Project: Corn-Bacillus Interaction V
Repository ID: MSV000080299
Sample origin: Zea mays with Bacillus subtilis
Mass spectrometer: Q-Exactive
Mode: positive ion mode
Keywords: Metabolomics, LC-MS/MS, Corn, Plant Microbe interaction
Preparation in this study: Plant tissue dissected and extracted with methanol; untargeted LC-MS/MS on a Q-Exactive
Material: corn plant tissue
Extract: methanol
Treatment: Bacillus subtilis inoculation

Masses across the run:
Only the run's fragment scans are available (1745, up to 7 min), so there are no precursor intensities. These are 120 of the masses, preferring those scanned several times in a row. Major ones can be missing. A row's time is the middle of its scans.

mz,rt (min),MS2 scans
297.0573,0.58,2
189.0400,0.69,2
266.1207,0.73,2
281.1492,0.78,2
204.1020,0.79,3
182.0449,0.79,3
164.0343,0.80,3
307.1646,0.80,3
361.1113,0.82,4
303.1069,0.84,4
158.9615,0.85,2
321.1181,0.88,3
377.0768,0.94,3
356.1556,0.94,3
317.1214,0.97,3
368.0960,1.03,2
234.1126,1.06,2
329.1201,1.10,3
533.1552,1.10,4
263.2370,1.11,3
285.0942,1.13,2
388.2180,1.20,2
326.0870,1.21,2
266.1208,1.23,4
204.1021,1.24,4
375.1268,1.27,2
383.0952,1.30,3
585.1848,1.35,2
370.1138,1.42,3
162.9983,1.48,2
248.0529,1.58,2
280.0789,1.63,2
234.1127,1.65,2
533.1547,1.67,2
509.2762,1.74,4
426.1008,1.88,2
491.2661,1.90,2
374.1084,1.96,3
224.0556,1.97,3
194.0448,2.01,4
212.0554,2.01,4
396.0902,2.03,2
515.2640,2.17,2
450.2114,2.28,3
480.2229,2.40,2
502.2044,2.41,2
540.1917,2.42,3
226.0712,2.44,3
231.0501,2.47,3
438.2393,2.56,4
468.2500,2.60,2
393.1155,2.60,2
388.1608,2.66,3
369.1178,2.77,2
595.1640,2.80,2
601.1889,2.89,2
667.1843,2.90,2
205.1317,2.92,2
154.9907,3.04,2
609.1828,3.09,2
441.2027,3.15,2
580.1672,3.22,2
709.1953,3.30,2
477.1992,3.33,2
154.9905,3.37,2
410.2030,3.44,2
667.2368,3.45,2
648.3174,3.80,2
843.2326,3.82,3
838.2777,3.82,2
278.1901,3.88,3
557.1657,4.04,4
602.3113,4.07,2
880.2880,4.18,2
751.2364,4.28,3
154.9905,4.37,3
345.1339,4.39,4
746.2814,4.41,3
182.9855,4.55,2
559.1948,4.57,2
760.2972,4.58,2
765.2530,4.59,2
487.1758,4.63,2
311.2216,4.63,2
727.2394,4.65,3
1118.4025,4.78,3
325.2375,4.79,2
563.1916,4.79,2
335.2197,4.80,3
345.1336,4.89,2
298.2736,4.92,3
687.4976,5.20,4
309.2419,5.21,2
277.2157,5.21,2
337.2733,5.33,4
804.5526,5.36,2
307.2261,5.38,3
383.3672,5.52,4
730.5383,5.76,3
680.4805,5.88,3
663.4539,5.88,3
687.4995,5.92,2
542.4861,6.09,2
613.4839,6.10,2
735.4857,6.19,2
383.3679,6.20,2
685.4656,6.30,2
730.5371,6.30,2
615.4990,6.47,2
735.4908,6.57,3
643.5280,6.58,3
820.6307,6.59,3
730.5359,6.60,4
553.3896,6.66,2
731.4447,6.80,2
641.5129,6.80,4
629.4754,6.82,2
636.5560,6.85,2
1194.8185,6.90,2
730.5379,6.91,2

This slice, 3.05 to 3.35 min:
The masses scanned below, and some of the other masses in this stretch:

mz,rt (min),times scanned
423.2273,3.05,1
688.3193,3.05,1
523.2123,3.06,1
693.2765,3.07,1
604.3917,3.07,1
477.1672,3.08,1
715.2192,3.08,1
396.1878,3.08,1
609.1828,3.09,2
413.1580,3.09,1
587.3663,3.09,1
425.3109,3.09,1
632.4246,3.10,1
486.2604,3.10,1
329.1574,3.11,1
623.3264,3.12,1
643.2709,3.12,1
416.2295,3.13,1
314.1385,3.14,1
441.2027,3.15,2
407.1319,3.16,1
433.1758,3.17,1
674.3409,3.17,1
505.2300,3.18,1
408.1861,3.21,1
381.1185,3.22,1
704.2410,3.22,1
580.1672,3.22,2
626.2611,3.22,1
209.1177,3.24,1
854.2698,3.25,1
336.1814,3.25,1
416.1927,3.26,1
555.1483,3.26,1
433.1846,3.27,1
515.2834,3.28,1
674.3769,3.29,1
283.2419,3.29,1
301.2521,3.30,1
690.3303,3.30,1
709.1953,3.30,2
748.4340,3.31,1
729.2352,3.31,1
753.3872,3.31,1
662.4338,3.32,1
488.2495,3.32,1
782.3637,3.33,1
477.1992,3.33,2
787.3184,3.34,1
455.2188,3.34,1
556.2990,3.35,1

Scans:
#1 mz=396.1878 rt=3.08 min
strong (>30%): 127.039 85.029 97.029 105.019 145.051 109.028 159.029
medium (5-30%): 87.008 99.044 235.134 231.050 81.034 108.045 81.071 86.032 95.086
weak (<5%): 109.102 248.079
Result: Ion formula probably C16H30NO10+.
Peaks:
- 235.134 = C14H19O3+
- 159.029 = C6H7O5+
- 127.039 = C6H7O3+
- 109.102 = C8H13+
- 109.028 = C6H5O2+
- 99.044 = C5H7O2+
- 97.029 = C5H5O2+
- 95.086 = C7H11+
- 87.008 = C3H3O3+
- 85.029 = C4H5O2+
- 81.071 = C6H9+
- 81.034 = C5H5O+

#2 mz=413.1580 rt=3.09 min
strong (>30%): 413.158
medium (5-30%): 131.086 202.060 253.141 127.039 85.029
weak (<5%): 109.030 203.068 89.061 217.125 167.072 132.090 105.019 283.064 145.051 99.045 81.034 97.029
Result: Ion formula probably C21H26NaO7+.
Peaks:
- 413.158 = C21H26NaO7+ precursor
- 203.068 = C10H12NaO3+
- 202.060 = C10H11NaO3+•
- 131.086 = C10H11+
- 127.039 = C6H7O3+
- 105.019 = C3H5O4+
- 97.029 = C5H5O2+
- 89.061 = C4H9O2+
- 85.029 = C4H5O2+
- 81.034 = C5H5O+

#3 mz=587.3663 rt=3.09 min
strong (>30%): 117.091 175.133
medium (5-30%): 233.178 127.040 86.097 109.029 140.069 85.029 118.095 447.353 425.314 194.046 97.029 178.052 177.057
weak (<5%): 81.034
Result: Fragments with one fitting formula: 117.091 C6H13O2+, 109.029 C6H5O2+, 97.029 C5H5O2+, 86.097 C5H12N+, 85.029 C4H5O2+. No confident formula. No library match.

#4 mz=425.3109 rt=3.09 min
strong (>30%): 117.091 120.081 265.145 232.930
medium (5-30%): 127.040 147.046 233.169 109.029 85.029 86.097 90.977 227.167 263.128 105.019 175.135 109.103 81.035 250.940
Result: Fragments with one fitting formula: 127.040 C6H7O3+, 120.081 C8H10N+, 117.091 C6H13O2+, 105.019 C3H5O4+. Commonly read as 120.081 (phenylalanine immonium), though other structures fit. No confident formula. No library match.

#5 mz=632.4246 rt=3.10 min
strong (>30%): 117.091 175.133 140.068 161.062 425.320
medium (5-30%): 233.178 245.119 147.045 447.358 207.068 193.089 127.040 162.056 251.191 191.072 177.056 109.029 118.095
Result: Fragments with one fitting formula: 117.091 C6H13O2+. No confident formula. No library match.

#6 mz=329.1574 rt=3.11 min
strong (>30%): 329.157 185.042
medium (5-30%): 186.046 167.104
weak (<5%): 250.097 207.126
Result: C14H26NaO7+; most likely C14H26O7 as [M+Na]+. No structure assigned.
Peaks:
- 329.157 = C14H26NaO7+ precursor
- 185.042 = C6H10NaO5+
- 167.104 = C8H16NaO2+

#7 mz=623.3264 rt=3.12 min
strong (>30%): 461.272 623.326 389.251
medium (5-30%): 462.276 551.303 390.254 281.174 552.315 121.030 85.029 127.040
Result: Precursor loses C6H10O5 to 461.272. Fragments with one fitting formula: 85.029 C4H5O2+. No confident formula. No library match.

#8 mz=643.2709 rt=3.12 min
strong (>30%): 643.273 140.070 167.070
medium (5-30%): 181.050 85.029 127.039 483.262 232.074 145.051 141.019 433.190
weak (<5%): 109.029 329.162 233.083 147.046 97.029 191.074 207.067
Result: Fragments with one fitting formula: 127.039 C6H7O3+, 97.029 C5H5O2+. No confident formula. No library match.

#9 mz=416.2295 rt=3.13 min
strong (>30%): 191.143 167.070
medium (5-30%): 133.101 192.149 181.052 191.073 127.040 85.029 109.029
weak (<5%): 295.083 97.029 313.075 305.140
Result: Fragments with one fitting formula: 133.101 C10H13+, 109.029 C6H5O2+, 85.029 C4H5O2+. No confident formula. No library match.

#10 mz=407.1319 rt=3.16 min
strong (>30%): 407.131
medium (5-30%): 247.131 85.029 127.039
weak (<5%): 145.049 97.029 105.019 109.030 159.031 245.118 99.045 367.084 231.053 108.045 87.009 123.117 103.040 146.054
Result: Fragments with one fitting formula: 123.117 C9H15+, 108.045 C6H6NO+, 85.029 C4H5O2+. No confident formula. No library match.

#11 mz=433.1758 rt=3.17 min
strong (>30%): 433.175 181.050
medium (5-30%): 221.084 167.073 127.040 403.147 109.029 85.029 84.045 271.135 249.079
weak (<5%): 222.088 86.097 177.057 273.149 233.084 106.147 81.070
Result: Ion formula probably C25H25N2O5+.
Peaks:
- 433.175 = C25H25N2O5+ precursor
- 273.149 = C17H21O3+
- 271.135 = C20H17N+•
- 249.079 = C16H11NO2+•
- 221.084 = C15H11NO+•
- 181.050 = C9H9O4+
- 177.057 = C13H7N+•
- 167.073 = C12H9N+•
- 109.029 = C6H5O2+
- 86.097 = C5H12N+
- 85.029 = C4H5O2+
- 84.045 = C4H6NO+
- 81.070 = C6H9+
Chance of each structure for C25H24N2O5 [M+H]+:
- COc1cc(OC)c2c(c1)OC1(CCN(C(=O)C(C#N)=Cc3ccccc3)CC1)CC2=O 16%
- COc1ccccc1OCCN1CC(COc2cccc3[nH]c4ccccc4c23)OC1=O 9%
- none of these 75%

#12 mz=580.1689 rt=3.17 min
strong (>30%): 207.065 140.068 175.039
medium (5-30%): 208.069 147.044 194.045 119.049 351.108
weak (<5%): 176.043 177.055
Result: Ion formula probably C26H30NO14+.
Peaks:
- 351.108 = C17H19O8+
- 207.065 = C11H11O4+
- 194.045 = C9H8NO4+
- 177.055 = C10H9O3+
- 175.039 = C10H7O3+
- 147.044 = C9H7O2+
- 119.049 = C8H7O+

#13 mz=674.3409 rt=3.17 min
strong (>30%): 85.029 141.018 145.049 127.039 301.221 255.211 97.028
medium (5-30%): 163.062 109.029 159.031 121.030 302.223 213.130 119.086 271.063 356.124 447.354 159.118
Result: Ion formula probably C32H52NO14+.
Peaks:
- 255.211 = C19H27+
- 163.062 = C9H9NO2+•
- 159.031 = C9H5NO2+•
- 145.049 = C6H9O4+
- 141.018 = C6H5O4+
- 127.039 = C6H7O3+
- 119.086 = C9H11+
- 97.028 = C5H5O2+
- 85.029 = C4H5O2+

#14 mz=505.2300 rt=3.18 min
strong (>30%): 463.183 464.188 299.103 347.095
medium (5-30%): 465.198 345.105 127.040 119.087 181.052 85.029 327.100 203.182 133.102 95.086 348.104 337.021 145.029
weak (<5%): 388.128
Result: Precursor loses C3H6 to 463.183. Fragments with one fitting formula: 95.086 C7H11+, 85.029 C4H5O2+. No confident formula. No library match.

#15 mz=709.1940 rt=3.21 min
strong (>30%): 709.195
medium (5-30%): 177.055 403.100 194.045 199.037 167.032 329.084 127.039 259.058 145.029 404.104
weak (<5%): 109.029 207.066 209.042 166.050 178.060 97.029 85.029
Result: C30H38NaO18+; most likely C30H38O18 as [M+Na]+. No structure assigned. Likely class: Carboxylic acids and derivatives. This scan alone may not settle the call.
Peaks:
- 709.195 = C30H38NaO18+ precursor
- 403.100 = C18H20NaO9+
- 329.084 = C12H18NaO9+
- 259.058 = C12H12NaO5+
- 209.042 = C8H10NaO5+
- 207.066 = C11H11O4+
- 199.037 = C10H8NaO3+
- 177.055 = C10H9O3+
- 167.032 = C6H8NaO4+
- 145.029 = C9H5O2+
- 127.039 = C6H7O3+
- 109.029 = C6H5O2+
- 97.029 = C5H5O2+
- 85.029 = C4H5O2+

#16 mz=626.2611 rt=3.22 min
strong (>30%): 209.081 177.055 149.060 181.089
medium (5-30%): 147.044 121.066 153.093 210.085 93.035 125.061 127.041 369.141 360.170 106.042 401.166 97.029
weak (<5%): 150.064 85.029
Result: Ion formula probably C33H40NO11+.
Peaks:
- 369.141 = C14H25O11+
- 209.081 = C11H13O4+
- 181.089 = C13H11N+•
- 177.055 = C10H9O3+
- 149.060 = C9H9O2+
- 147.044 = C9H7O2+
- 97.029 = C5H5O2+
- 85.029 = C4H5O2+

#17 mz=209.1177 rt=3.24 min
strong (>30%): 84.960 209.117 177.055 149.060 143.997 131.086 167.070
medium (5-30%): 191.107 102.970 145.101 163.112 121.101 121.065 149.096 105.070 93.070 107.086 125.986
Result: The ion is C12H17O3+.
Peaks:
- 209.117 = C12H17O3+ precursor
- 191.107 = C12H15O2+
- 167.070 = C9H11O3+
- 163.112 = C11H15O+
- 149.096 = C10H13O+
- 149.060 = C9H9O2+
- 145.101 = C11H13+
- 131.086 = C10H11+
- 121.101 = C9H13+
- 121.065 = C8H9O+
- 107.086 = C8H11+
- 105.070 = C8H9+
- 93.070 = C7H9+

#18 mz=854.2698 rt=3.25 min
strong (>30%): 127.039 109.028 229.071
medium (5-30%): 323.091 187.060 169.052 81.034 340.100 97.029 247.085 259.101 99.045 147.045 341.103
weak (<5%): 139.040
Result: Ion formula probably C38H48NO21+.
Peaks:
- 341.103 = C19H17O6+
- 323.091 = C19H15O5+
- 229.071 = C10H13O6+
- 187.060 = C8H11O5+
- 169.052 = C11H7NO+•
- 127.039 = C6H7O3+
- 109.028 = C6H5O2+
- 99.045 = C5H7O2+
- 97.029 = C5H5O2+
- 81.034 = C5H5O+

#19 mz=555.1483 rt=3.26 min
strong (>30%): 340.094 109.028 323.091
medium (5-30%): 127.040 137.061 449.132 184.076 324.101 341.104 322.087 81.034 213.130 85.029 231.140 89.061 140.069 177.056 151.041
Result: Fragments with one fitting formula: 109.028 C6H5O2+, 85.029 C4H5O2+, 81.034 C5H5O+. No confident formula. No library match.

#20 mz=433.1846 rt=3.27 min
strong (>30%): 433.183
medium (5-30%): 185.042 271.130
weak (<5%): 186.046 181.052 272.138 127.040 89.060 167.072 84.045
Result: Ion formula probably C21H30NaO8+.
Peaks:
- 433.183 = C21H30NaO8+ precursor
- 271.130 = C15H20NaO3+
- 185.042 = C6H10NaO5+
- 127.040 = C6H7O3+
- 89.060 = C4H9O2+

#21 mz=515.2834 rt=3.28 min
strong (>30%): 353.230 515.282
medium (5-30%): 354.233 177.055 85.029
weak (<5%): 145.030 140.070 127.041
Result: Ion formula probably C24H44NaO10+. This scan alone may not settle the call.
Peaks:
- 515.282 = C24H44NaO10+ precursor
- 353.230 = C18H34NaO5+
- 177.055 = C10H9O3+
- 85.029 = C4H5O2+

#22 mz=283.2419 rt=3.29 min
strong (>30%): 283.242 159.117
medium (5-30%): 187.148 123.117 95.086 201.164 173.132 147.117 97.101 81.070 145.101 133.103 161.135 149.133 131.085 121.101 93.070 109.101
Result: The ion is C21H31+.
Peaks:
- 283.242 = C21H31+ precursor
- 201.164 = C15H21+
- 187.148 = C14H19+
- 173.132 = C13H17+
- 159.117 = C12H15+
- 149.133 = C11H17+
- 147.117 = C11H15+
- 145.101 = C11H13+
- 131.085 = C10H11+
- 123.117 = C9H15+
- 121.101 = C9H13+
- 109.101 = C8H13+
- 97.101 = C7H13+
- 95.086 = C7H11+
- 93.070 = C7H9+
- 81.070 = C6H9+
Chance of each structure for C21H34O2 [M+H-2H2O]+:
- C=CC1CCC2C3C(O)CC4CC(O)CCC4(C)C3CCC12C 15%
- C=CC1CCC2C3CCC4CC(O)CCC4(C)C3CC(O)C12C 9%
- none of these 76%

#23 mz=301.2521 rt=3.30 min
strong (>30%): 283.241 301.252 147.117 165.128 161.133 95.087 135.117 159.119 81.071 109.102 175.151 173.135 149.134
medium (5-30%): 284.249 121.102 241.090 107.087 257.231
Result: Ion formula probably C21H33O+. Another ion of the same compound would help confirm this.
Peaks:
- 301.252 = C21H33O+ precursor
- 284.249 = C21H32+•
- 283.241 = C21H31+
- 165.128 = C11H17O+
- 161.133 = C12H17+
- 147.117 = C11H15+
- 135.117 = C10H15+
- 95.087 = C7H11+
- 81.071 = C6H9+

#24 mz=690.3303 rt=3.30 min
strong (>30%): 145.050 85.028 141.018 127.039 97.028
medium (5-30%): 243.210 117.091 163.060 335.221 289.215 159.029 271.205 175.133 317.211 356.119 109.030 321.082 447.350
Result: C32H52NO15+; most likely C32H48O15 as [M+NH4]+. No structure assigned. This scan alone may not settle the call.
Peaks:
- 356.119 = C12H22NO11+
- 335.221 = C20H31O4+
- 321.082 = C12H17O10+
- 317.211 = C20H29O3+
- 289.215 = C19H29O2+
- 271.205 = C19H27O+
- 243.210 = C18H27+
- 175.133 = C9H19O3+
- 163.060 = C6H11O5+
- 159.029 = C6H7O5+
- 145.050 = C6H9O4+
- 141.018 = C6H5O4+
- 127.039 = C6H7O3+
- 117.091 = C6H13O2+
- 97.028 = C5H5O2+
- 85.028 = C4H5O2+

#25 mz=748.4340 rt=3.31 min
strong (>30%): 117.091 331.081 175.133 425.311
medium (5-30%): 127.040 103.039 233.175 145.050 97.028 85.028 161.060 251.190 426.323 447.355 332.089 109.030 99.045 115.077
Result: Fragments with one fitting formula: 117.091 C6H13O2+, 103.039 C4H7O3+, 97.028 C5H5O2+, 85.028 C4H5O2+. No confident formula. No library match.

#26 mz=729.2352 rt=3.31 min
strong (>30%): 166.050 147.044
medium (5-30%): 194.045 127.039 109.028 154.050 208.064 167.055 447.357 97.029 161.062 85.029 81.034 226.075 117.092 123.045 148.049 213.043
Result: Fragments with one fitting formula: 154.050 C7H8NO3+, 127.039 C6H7O3+, 109.028 C6H5O2+, 81.034 C5H5O+. No confident formula. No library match.

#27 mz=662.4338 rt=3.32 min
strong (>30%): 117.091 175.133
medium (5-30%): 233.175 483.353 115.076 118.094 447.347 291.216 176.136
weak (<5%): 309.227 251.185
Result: Fragments with one fitting formula: 117.091 C6H13O2+, 115.076 C6H11O2+. No confident formula. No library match.

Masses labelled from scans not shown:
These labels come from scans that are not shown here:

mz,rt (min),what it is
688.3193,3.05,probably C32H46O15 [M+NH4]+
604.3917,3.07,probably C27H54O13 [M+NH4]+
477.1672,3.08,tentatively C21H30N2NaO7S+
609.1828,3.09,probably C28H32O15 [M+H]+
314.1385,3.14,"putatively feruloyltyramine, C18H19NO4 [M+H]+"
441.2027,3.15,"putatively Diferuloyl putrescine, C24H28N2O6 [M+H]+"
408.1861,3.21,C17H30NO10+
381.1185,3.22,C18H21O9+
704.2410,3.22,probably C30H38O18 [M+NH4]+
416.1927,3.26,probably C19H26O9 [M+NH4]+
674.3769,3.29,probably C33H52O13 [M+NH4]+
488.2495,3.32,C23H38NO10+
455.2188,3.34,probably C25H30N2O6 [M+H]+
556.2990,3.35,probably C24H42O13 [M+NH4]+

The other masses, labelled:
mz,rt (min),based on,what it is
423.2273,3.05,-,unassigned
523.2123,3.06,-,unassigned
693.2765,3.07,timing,probably [M+Na]+ of the molecule that gives 688.3193 (C32H46O15)
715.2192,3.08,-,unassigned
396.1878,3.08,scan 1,tentatively C16H30NO10+
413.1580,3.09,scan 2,tentatively C21H26NaO7+
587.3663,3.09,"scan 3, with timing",probably [M+H]+ of the molecule that gives 604.3917 (C27H54O13)
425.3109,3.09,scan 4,unassigned
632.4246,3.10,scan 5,unassigned
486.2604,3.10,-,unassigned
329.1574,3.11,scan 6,probably C14H26O7 [M+Na]+
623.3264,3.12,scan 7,unassigned
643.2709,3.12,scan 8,unassigned
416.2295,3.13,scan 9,unassigned
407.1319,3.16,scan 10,unassigned
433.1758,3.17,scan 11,tentatively C25H25N2O5+
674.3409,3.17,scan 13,tentatively C32H52NO14+
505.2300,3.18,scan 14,unassigned
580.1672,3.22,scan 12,tentatively C26H30NO14+
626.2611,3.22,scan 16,tentatively C33H40NO11+
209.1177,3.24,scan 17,C12H17O3+
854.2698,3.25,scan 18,tentatively C38H48NO21+
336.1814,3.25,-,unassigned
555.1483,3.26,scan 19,unassigned
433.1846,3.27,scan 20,tentatively C21H30NaO8+
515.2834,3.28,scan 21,tentatively C24H44NaO10+
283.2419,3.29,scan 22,C21H31+
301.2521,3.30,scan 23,tentatively C21H33O+
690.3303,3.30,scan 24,probably C32H48O15 [M+NH4]+
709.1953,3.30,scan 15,probably C30H38O18 [M+Na]+
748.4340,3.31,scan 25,unassigned
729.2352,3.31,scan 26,unassigned
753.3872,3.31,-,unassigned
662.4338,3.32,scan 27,unassigned
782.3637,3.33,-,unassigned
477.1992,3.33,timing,probably [M+Na]+ of the molecule that gives 455.2188 (C25H30N2O6)
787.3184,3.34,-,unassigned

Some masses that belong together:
- At 3.05 min, 2 masses probably come from one molecule, C32H46O15: 688.3193 [M+NH4]+ and 693.2765 [M+Na]+.
- At 3.07 min, 2 masses probably come from one molecule, C27H54O13: 604.3917 [M+NH4]+ and 587.3663 [M+H]+.
- At 3.34 min, 2 masses probably come from one molecule, C25H30N2O6: 455.2188 [M+H]+ and 477.1992 [M+Na]+.